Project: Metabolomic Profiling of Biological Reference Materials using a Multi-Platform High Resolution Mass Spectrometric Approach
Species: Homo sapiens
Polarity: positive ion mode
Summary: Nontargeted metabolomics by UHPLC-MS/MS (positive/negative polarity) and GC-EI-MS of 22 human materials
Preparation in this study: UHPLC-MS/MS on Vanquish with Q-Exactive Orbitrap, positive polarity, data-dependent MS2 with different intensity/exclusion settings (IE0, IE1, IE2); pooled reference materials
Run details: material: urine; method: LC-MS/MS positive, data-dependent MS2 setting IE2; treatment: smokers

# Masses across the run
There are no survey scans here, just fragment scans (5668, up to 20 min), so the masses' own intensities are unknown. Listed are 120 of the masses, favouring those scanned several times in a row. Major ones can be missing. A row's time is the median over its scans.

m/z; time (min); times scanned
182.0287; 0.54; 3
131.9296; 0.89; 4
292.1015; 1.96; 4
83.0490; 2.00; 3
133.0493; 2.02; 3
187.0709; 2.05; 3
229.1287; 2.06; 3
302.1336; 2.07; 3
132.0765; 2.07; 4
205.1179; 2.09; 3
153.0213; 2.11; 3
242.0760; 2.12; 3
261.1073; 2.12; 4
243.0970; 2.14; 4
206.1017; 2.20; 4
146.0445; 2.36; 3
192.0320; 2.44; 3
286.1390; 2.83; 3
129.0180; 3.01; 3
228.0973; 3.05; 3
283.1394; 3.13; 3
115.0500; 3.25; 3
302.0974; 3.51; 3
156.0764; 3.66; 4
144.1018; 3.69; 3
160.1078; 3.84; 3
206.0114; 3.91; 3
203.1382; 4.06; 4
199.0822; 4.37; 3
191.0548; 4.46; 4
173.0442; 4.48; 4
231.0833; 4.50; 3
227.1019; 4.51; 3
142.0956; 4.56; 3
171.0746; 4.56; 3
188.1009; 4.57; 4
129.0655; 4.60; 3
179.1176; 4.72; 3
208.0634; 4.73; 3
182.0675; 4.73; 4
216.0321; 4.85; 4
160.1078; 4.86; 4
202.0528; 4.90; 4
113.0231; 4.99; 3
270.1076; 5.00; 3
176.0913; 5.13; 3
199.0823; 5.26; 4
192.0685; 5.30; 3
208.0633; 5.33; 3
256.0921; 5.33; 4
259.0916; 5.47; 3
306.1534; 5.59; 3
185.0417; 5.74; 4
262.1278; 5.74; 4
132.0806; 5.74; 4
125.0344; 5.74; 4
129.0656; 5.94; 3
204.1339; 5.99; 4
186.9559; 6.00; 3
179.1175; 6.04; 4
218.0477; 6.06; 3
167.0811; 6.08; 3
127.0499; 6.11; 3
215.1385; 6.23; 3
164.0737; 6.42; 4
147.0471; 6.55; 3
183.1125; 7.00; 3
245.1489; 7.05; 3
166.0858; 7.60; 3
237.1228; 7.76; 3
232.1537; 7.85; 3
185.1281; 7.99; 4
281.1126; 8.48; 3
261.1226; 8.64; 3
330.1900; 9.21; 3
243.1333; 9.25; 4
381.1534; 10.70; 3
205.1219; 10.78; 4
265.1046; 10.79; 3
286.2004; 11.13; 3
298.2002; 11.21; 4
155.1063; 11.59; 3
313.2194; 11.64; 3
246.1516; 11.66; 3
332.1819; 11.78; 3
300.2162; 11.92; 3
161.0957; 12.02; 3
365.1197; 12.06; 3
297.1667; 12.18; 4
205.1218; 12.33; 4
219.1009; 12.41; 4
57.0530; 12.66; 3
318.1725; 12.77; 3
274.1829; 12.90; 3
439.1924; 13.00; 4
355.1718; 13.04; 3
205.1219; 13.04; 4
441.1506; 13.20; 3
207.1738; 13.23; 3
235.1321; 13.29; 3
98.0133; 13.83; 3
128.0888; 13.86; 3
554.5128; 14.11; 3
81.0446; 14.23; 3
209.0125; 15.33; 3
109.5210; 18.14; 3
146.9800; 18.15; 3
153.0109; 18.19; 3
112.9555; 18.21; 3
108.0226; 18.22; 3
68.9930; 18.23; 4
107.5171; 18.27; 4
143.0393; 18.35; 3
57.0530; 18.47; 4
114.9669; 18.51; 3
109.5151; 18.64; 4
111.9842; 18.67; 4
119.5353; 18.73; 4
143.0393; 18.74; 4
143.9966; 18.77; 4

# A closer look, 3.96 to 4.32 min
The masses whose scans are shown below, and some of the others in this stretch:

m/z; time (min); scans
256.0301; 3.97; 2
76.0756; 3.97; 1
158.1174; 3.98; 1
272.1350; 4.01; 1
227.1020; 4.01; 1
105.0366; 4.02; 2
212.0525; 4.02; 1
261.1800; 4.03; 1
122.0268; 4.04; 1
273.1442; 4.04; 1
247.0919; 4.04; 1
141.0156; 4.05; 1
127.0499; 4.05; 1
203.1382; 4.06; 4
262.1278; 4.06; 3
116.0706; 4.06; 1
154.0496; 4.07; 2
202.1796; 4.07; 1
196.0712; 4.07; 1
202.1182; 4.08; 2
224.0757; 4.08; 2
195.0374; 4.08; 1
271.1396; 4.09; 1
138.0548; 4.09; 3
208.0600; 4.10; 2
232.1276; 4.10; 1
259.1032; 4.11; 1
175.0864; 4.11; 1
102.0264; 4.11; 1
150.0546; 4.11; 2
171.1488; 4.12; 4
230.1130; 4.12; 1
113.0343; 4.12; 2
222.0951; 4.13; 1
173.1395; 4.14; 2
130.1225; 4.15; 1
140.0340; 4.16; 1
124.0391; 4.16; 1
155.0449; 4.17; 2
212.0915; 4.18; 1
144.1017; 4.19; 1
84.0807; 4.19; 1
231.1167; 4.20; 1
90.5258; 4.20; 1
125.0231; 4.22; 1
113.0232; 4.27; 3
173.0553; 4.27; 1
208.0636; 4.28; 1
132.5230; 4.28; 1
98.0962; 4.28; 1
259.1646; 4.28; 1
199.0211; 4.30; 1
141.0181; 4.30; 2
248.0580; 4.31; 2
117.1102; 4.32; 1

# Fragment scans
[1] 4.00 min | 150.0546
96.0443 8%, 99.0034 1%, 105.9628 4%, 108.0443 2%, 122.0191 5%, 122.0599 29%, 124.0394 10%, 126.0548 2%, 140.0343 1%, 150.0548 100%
Composition C8H8NO2+; not identified further.
Peak formulas, by exact mass: 96.0443 C5H6NO+ loss of C3H2O | 108.0443 C6H6NO+ loss of C2H2O | 122.0599 C7H8NO+ loss of CO | 124.0394 C6H6NO2+ loss of C2H2 | 150.0548 C8H8NO2+ precursor

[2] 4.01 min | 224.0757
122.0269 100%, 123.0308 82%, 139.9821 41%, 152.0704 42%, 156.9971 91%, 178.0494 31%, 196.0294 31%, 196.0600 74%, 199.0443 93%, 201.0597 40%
Small ions: 152.0704 C8H10NO2+. No formula scored well. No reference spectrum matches.

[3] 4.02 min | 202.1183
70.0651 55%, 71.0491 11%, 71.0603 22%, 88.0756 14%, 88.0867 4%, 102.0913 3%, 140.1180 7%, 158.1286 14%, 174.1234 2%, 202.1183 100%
Formula C8H15N3O3, ion [M+H]+. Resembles 2-Oxo-5-(3,3-dimethylguanidine-1-yl)pentanoic acid (CN(C)C(=N)NCCCC(=O)C(=O)O) but not peak for peak; possibly an isomer.
Peak formulas, by exact mass: 70.0651 C4H8N+ loss of C4H8N2O3 | 71.0603 C3H7N2+ loss of C5H9NO3 | 88.0867 C3H10N3+ loss of C5H6O3 | 140.1180 C7H14N3+ loss of CH2O3 | 158.1286 C7H16N3O+ loss of CO2 | 174.1234 C7H16N3O2+ loss of CO | 202.1183 C8H16N3O3+ precursor

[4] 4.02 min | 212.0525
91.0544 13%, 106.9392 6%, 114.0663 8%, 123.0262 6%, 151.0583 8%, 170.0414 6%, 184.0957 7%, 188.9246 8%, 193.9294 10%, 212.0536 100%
Best ion formula, uncertain: C7H11NNaO5+. A better scan would help confirm this.

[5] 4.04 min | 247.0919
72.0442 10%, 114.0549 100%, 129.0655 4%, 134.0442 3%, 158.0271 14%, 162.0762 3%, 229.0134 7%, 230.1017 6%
Tentative formulas, best first: C9H15N2O6+ 0.91. The first would be C9H14N2O6 as [M+H]+. Assuming C9H15N2O6+: assigned product ions: 129.0655 C5H9N2O2+, 114.0549 C5H8NO2+, 72.0442 C3H6NO+. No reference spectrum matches.

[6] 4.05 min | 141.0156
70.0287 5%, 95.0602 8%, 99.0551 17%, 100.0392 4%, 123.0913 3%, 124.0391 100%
Best ion formula, uncertain: C4H6NaO4+. Another ion of the same compound would help confirm this. Much of the strong signal is not assigned to this ion.

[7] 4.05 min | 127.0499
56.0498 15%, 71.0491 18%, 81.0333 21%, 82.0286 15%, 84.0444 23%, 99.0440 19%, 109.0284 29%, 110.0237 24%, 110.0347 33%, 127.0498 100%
C5H7N2O2+; most likely C5H6N2O2 as [M+H]+. No structure assigned.
Peak formulas, by exact mass: 56.0498 C3H6N+ loss of C2HNO2 | 71.0491 C4H7O+ loss of CN2O | 82.0286 C4H4NO+ loss of CH3NO | 84.0444 C4H6NO+ loss of HNCO | 110.0237 C5H4NO2+ loss of NH3 | 127.0498 C5H7N2O2+ precursor
Chance of each structure for C5H6N2O2 [M+H]+: 6-methyl-1H-pyrimidine-2,4-dione, Cc1cc(=O)[nH]c(=O)[nH]1, p=25% | Thymine, Cc1cnc(O)nc1O, p=10% | none of these, p=65%

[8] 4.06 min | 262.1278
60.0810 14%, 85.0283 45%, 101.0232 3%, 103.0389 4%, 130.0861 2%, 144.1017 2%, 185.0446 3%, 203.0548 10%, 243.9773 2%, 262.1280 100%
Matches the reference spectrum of CAR 4:1;O2: C11H19NO6, ion [M+H]+.
Peak formulas, by exact mass: 60.0810 C3H10N+ | 85.0283 C4H5O2+ loss of C7H15NO4 | 101.0232 C4H5O3+ loss of C7H15NO3 | 103.0389 C4H7O3+ loss of C7H13NO3 | 144.1017 C7H14NO2+ loss of C4H6O4 | 185.0446 C8H9O5+ | 203.0548 C8H11O6+ loss of C3H9N | 262.1280 C11H20NO6+ precursor

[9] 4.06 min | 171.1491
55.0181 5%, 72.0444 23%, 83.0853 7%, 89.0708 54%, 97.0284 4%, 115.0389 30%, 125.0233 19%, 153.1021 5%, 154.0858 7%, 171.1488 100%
C9H19N2O+; most likely C9H18N2O as [M+H]+. No structure assigned.
Peak formulas, by exact mass: 55.0181 C3H3O+ loss of C6H16N2 | 72.0444 C3H6NO+ loss of C6H13N | 83.0853 C6H11+ loss of C3H8N2O | 89.0708 C3H9N2O+ loss of C6H10 | 171.1488 C9H19N2O+ precursor
Chance of each structure for C9H18N2O [M+H]+: 3-Cyclohexyl-1,1-dimethylurea, CN(C)C(=O)NC1CCCCC1, p=10% | none of these, p=90%

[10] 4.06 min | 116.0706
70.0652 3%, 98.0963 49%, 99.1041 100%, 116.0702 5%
Best ion formula, uncertain: C5H10NO2+. A better scan would help confirm this.

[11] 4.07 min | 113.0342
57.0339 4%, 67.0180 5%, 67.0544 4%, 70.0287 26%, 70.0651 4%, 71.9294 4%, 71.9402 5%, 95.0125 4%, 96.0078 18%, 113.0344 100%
C4H5N2O2+; most likely C4H4N2O2 as [M+H]+. No structure assigned.
Peak formulas, by exact mass: 57.0339 C3H5O+ loss of CN2O | 70.0287 C3H4NO+ loss of HNCO | 96.0078 C4H2NO2+ loss of NH3 | 113.0344 C4H5N2O2+ precursor
Chance of each structure for C4H4N2O2 [M+H]+: Uracil, O=c1cc[nH]c(=O)[nH]1, p=49% | none of these, p=51%

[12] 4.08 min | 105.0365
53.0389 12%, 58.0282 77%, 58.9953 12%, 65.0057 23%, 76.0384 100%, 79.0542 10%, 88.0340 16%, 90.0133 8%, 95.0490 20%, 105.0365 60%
Composition C4H9OS+; not identified further. A better scan would help confirm this.

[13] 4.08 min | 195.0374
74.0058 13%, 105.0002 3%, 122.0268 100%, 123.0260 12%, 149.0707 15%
Composition C6H8N2NaO4+; not identified further. Another ion of the same compound would help confirm this. Much of the strong signal is not assigned to this ion.

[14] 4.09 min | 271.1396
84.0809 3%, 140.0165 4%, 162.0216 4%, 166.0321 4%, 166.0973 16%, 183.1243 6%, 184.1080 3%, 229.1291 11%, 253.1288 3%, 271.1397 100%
C11H19N4O4+; most likely C11H18N4O4 as [M+H]+. No structure assigned. Likely class: Carboxylic acids and derivatives.
Peak formulas, by exact mass: 84.0809 C5H10N+ loss of C6H9N3O4 | 166.0973 C8H12N3O+ loss of C3H7NO3 | 183.1243 C8H15N4O+ loss of C3H4O3 | 184.1080 C8H14N3O2+ loss of C3H5NO2 | 229.1291 C9H17N4O3+ loss of C2H2O | 253.1288 C11H17N4O3+ loss of H2O | 271.1397 C11H19N4O4+ precursor

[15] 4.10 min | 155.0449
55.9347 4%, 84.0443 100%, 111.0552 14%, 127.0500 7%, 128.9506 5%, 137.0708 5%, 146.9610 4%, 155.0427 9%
Best ion formula, uncertain: C6H7N2O3+.
Peak formulas, by exact mass: 84.0443 C4H6NO+ loss of C2HNO2 | 111.0552 C5H7N2O+ loss of CO2 | 127.0500 C5H7N2O2+ loss of CO

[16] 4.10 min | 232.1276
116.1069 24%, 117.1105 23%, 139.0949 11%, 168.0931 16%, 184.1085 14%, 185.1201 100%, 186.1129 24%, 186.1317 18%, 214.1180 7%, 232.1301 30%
Best ion formula, uncertain: C9H18N3O4+. A better scan would help confirm this. Much of the strong signal is not assigned to this ion.

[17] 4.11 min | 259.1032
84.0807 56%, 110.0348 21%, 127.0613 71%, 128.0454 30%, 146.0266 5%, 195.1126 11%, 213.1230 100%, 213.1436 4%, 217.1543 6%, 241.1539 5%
Composition C9H15N4O5+; not identified further.
Peak formulas, by exact mass: 84.0807 C5H10N+ loss of C4H5N3O5 | 110.0348 C4H4N3O+ loss of C5H11NO4 | 127.0613 C4H7N4O+ loss of C5H8O4 | 128.0454 C4H6N3O2+ loss of C5H9NO3

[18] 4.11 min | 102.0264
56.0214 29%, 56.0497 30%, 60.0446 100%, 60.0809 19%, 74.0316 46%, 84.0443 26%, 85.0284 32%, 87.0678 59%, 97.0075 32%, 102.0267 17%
Composition C4H5O3+; not identified further. The selected precursor is its M+1 isotope peak.

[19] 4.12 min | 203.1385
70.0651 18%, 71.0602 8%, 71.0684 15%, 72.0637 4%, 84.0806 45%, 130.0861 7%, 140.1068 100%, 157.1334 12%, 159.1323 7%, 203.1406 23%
C9H19N2O3+; most likely C9H18N2O3 as [M+H]+. No structure assigned. Likely class: Carboxylic acids and derivatives.
Peak formulas, by exact mass: 70.0651 C4H8N+ loss of C5H11NO3 | 71.0602 C3H7N2+ loss of C6H12O3 | 84.0806 C5H10N+ loss of C4H9NO3 | 130.0861 C6H12NO2+ loss of C3H7NO | 140.1068 C8H14NO+ loss of CH5NO2 | 157.1334 C8H17N2O+ loss of CH2O2 | 203.1406 C9H19N2O3+ precursor

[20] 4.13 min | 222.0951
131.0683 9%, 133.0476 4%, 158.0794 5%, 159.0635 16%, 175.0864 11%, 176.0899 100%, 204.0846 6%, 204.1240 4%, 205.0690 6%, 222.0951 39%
Composition C11H13N2O3+; not identified further. The selected precursor is its M+1 isotope peak.

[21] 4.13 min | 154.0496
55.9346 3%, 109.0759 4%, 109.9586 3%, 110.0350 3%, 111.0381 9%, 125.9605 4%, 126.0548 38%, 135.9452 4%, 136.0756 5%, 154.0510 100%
Composition C7H8NO3+; not identified further. Another ion of the same compound would help confirm this.
Peak formulas, by exact mass: 126.0548 C6H8NO2+ loss of CO | 154.0510 C7H8NO3+ precursor

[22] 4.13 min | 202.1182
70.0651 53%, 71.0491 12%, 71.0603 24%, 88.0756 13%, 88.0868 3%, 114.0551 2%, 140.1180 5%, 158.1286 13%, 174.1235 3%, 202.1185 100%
Level 3: C8H15N3O3 | [M+H]+ | 2-Oxo-5-(3,3-dimethylguanidine-1-yl)pentanoic acid or isomer | CN(C)C(=N)NCCCC(=O)C(=O)O.
Peak formulas, by exact mass: 70.0651 C4H8N+ loss of C4H8N2O3 | 71.0603 C3H7N2+ loss of C5H9NO3 | 88.0868 C3H10N3+ loss of C5H6O3 | 114.0551 C5H8NO2+ loss of C3H8N2O | 140.1180 C7H14N3+ loss of CH2O3 | 158.1286 C7H16N3O+ loss of CO2 | 174.1235 C7H16N3O2+ loss of CO | 202.1185 C8H16N3O3+ precursor

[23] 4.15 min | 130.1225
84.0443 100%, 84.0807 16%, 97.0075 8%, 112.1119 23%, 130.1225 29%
Best ion formula, uncertain: C7H16NO+.

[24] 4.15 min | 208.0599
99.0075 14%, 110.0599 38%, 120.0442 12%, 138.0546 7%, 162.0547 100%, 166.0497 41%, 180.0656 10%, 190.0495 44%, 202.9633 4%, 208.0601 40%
C10H10NO4+; most likely C10H9NO4 as [M+H]+. No structure assigned.
Peak formulas, by exact mass: 99.0075 C4H3O3+ loss of C6H7NO | 110.0599 C6H8NO+ loss of C4H2O3 | 120.0442 C7H6NO+ loss of C3H4O3 | 138.0546 C7H8NO2+ loss of C3H2O2 | 162.0547 C9H8NO2+ loss of CH2O2 | 166.0497 C8H8NO3+ loss of C2H2O | 180.0656 C9H10NO3+ loss of CO | 190.0495 C10H8NO3+ loss of H2O | 208.0601 C10H10NO4+ precursor

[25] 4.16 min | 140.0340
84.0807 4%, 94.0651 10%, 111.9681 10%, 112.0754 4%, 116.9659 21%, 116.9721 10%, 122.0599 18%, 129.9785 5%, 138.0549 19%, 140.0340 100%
C6H6NO3+; most likely C6H5NO3 as [M+H]+. No structure assigned.

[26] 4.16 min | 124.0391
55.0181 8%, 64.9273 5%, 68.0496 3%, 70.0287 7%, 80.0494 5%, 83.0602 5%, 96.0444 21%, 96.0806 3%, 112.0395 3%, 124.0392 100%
C6H6NO2+; most likely C6H5NO2 as [M+H]+. No structure assigned.
Peak formulas, by exact mass: 55.0181 C3H3O+ loss of C3H3NO | 68.0496 C4H6N+ loss of C2O2 | 70.0287 C3H4NO+ loss of C3H2O | 80.0494 C5H6N+ loss of CO2 | 96.0444 C5H6NO+ loss of CO | 124.0392 C6H6NO2+ precursor

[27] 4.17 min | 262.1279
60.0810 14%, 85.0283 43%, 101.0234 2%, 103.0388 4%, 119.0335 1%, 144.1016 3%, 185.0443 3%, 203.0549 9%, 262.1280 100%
[M+H]+ of CAR 4:1;O2, C11H19NO6; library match, given at the level the spectrum supports. Only the carbons, unsaturation and extra oxygens of the chain are known.
Peak formulas, by exact mass: 60.0810 C3H10N+ | 85.0283 C4H5O2+ loss of C7H15NO4 | 101.0234 C4H5O3+ loss of C7H15NO3 | 103.0388 C4H7O3+ loss of C7H13NO3 | 144.1016 C7H14NO2+ loss of C4H6O4 | 185.0443 C8H9O5+ | 203.0549 C8H11O6+ loss of C3H9N | 262.1280 C11H20NO6+ precursor

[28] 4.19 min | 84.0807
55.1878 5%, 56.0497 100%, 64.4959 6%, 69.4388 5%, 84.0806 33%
C5H10N+; most likely C5H9N as [M+H]+. No structure assigned. A better scan would help confirm this.
Peak formulas, by exact mass: 56.0497 C3H6N+ loss of C2H4 | 84.0806 C5H10N+ precursor

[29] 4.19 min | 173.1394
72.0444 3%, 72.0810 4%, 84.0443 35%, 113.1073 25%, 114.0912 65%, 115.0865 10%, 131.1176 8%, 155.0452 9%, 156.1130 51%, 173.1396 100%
[M+H]+ of C7H16N4O; a weak lead is Acetylagmatine, CC(=O)NCCCCNC(=N)N or something close to it. Likely class: Carboxylic acids and derivatives.
Peak formulas, by exact mass: 72.0444 C3H6NO+ loss of C4H11N3 | 72.0810 C4H10N+ loss of C3H7N3O | 84.0443 C4H6NO+ loss of C3H11N3 | 113.1073 C6H13N2+ loss of CH4N2O | 114.0912 C6H12NO+ loss of CH5N3 | 115.0865 C5H11N2O+ loss of C2H6N2 | 131.1176 C6H15N2O+ loss of CH2N2 | 156.1130 C7H14N3O+ loss of NH3 | 173.1396 C7H17N4O+ precursor
Chance of each structure for C7H16N4O [M+H]+: Acetylagmatine, CC(=O)NCCCCNC(=N)N, p=44% | none of these, p=56%

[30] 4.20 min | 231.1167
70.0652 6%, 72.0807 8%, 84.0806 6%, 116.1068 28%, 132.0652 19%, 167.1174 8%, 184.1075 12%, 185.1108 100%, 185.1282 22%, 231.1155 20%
Composition C9H16N3O4+; not identified further. The selected precursor is its M+1 isotope peak.

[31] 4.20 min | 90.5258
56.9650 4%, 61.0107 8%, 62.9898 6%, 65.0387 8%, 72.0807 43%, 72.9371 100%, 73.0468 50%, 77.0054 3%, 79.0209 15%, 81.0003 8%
No formula scored well. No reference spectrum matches.

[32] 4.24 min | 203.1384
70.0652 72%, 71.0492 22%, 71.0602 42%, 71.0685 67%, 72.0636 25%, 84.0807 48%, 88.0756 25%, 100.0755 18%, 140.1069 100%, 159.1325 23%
C9H19N2O3+; most likely C9H18N2O3 as [M+H]+. No structure assigned. Likely class: Carboxylic acids and derivatives.
Peak formulas, by exact mass: 70.0652 C4H8N+ loss of C5H11NO3 | 71.0492 C4H7O+ loss of C5H12N2O2 | 71.0602 C3H7N2+ loss of C6H12O3 | 84.0807 C5H10N+ loss of C4H9NO3 | 88.0756 C4H10NO+ loss of C5H9NO2 | 100.0755 C5H10NO+ loss of C4H9NO2 | 140.1069 C8H14NO+ loss of CH5NO2

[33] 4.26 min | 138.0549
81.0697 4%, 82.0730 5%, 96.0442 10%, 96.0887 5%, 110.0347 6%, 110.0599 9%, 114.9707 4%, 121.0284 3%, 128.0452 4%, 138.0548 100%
Composition C7H8NO2+; not identified further.

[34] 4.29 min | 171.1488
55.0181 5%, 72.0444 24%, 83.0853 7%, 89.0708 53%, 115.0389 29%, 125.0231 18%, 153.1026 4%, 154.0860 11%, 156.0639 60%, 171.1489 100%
C9H19N2O+; most likely C9H18N2O as [M+H]+. No structure assigned.

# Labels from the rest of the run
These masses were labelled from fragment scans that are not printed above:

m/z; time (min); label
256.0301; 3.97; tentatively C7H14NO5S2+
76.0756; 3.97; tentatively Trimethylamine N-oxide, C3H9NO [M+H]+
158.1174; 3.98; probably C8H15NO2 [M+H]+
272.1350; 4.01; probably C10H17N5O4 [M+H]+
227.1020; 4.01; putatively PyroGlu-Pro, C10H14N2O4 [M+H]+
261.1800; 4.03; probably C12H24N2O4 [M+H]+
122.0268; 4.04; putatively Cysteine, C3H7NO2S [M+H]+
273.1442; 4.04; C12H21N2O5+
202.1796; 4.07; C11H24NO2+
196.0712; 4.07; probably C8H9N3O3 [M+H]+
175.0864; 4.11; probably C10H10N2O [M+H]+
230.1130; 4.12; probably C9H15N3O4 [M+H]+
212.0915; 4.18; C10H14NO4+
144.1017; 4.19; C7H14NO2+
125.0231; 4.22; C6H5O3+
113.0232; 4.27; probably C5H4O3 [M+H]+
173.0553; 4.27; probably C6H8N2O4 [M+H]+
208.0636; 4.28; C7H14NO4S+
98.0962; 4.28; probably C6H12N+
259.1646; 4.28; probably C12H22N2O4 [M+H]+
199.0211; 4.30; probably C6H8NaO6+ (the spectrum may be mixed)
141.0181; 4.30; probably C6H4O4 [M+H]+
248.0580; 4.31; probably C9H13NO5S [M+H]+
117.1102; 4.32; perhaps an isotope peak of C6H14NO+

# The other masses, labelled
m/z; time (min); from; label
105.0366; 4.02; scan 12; probably C4H9OS+
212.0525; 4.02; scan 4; tentatively C7H11NNaO5+
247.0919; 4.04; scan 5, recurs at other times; no label (perhaps background, or a peak's tail)
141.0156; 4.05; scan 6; tentatively C4H6NaO4+ (the spectrum may be mixed)
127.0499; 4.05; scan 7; probably C5H6N2O2 [M+H]+
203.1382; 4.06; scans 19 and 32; probably C9H18N2O3 [M+H]+
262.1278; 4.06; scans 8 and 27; putatively CAR 4:1;O2, C11H19NO6 [M+H]+
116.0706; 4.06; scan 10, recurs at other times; tentatively C5H10NO2+ (perhaps background, or a peak's tail)
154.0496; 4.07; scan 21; probably C7H8NO3+
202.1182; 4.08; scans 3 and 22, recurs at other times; tentatively 2-Oxo-5-(3,3-dimethylguanidine-1-yl)pentanoic acid or an isomer, C8H15N3O3 [M+H]+ (perhaps background, or a peak's tail)
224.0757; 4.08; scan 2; no label
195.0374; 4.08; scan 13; probably C6H8N2NaO4+ (the spectrum may be mixed)
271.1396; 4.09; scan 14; probably C11H18N4O4 [M+H]+
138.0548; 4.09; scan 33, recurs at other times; probably C7H8NO2+ (perhaps background, or a peak's tail)
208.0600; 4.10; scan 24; probably C10H9NO4 [M+H]+
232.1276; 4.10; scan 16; tentatively C9H18N3O4+ (the spectrum may be mixed)
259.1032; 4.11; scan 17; C9H15N4O5+
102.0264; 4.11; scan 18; perhaps an isotope peak of C4H5O3+
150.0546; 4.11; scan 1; C8H8NO2+
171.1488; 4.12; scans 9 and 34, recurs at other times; probably C9H18N2O [M+H]+ (perhaps background, or a peak's tail)
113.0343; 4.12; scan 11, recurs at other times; probably C4H4N2O2 [M+H]+ (perhaps background, or a peak's tail)
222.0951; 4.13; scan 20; perhaps an isotope peak of C11H13N2O3+
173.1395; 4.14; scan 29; tentatively Acetylagmatine or an isomer, C7H16N4O [M+H]+
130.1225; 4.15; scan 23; tentatively C7H16NO+
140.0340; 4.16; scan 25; probably C6H5NO3 [M+H]+
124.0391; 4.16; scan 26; probably C6H5NO2 [M+H]+
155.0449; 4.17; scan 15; tentatively C6H7N2O3+
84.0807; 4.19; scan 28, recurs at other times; probably C5H9N [M+H]+ (perhaps background, or a peak's tail)
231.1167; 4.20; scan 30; perhaps an isotope peak of C9H16N3O4+
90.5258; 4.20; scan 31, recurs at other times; no label (perhaps background, or a peak's tail)
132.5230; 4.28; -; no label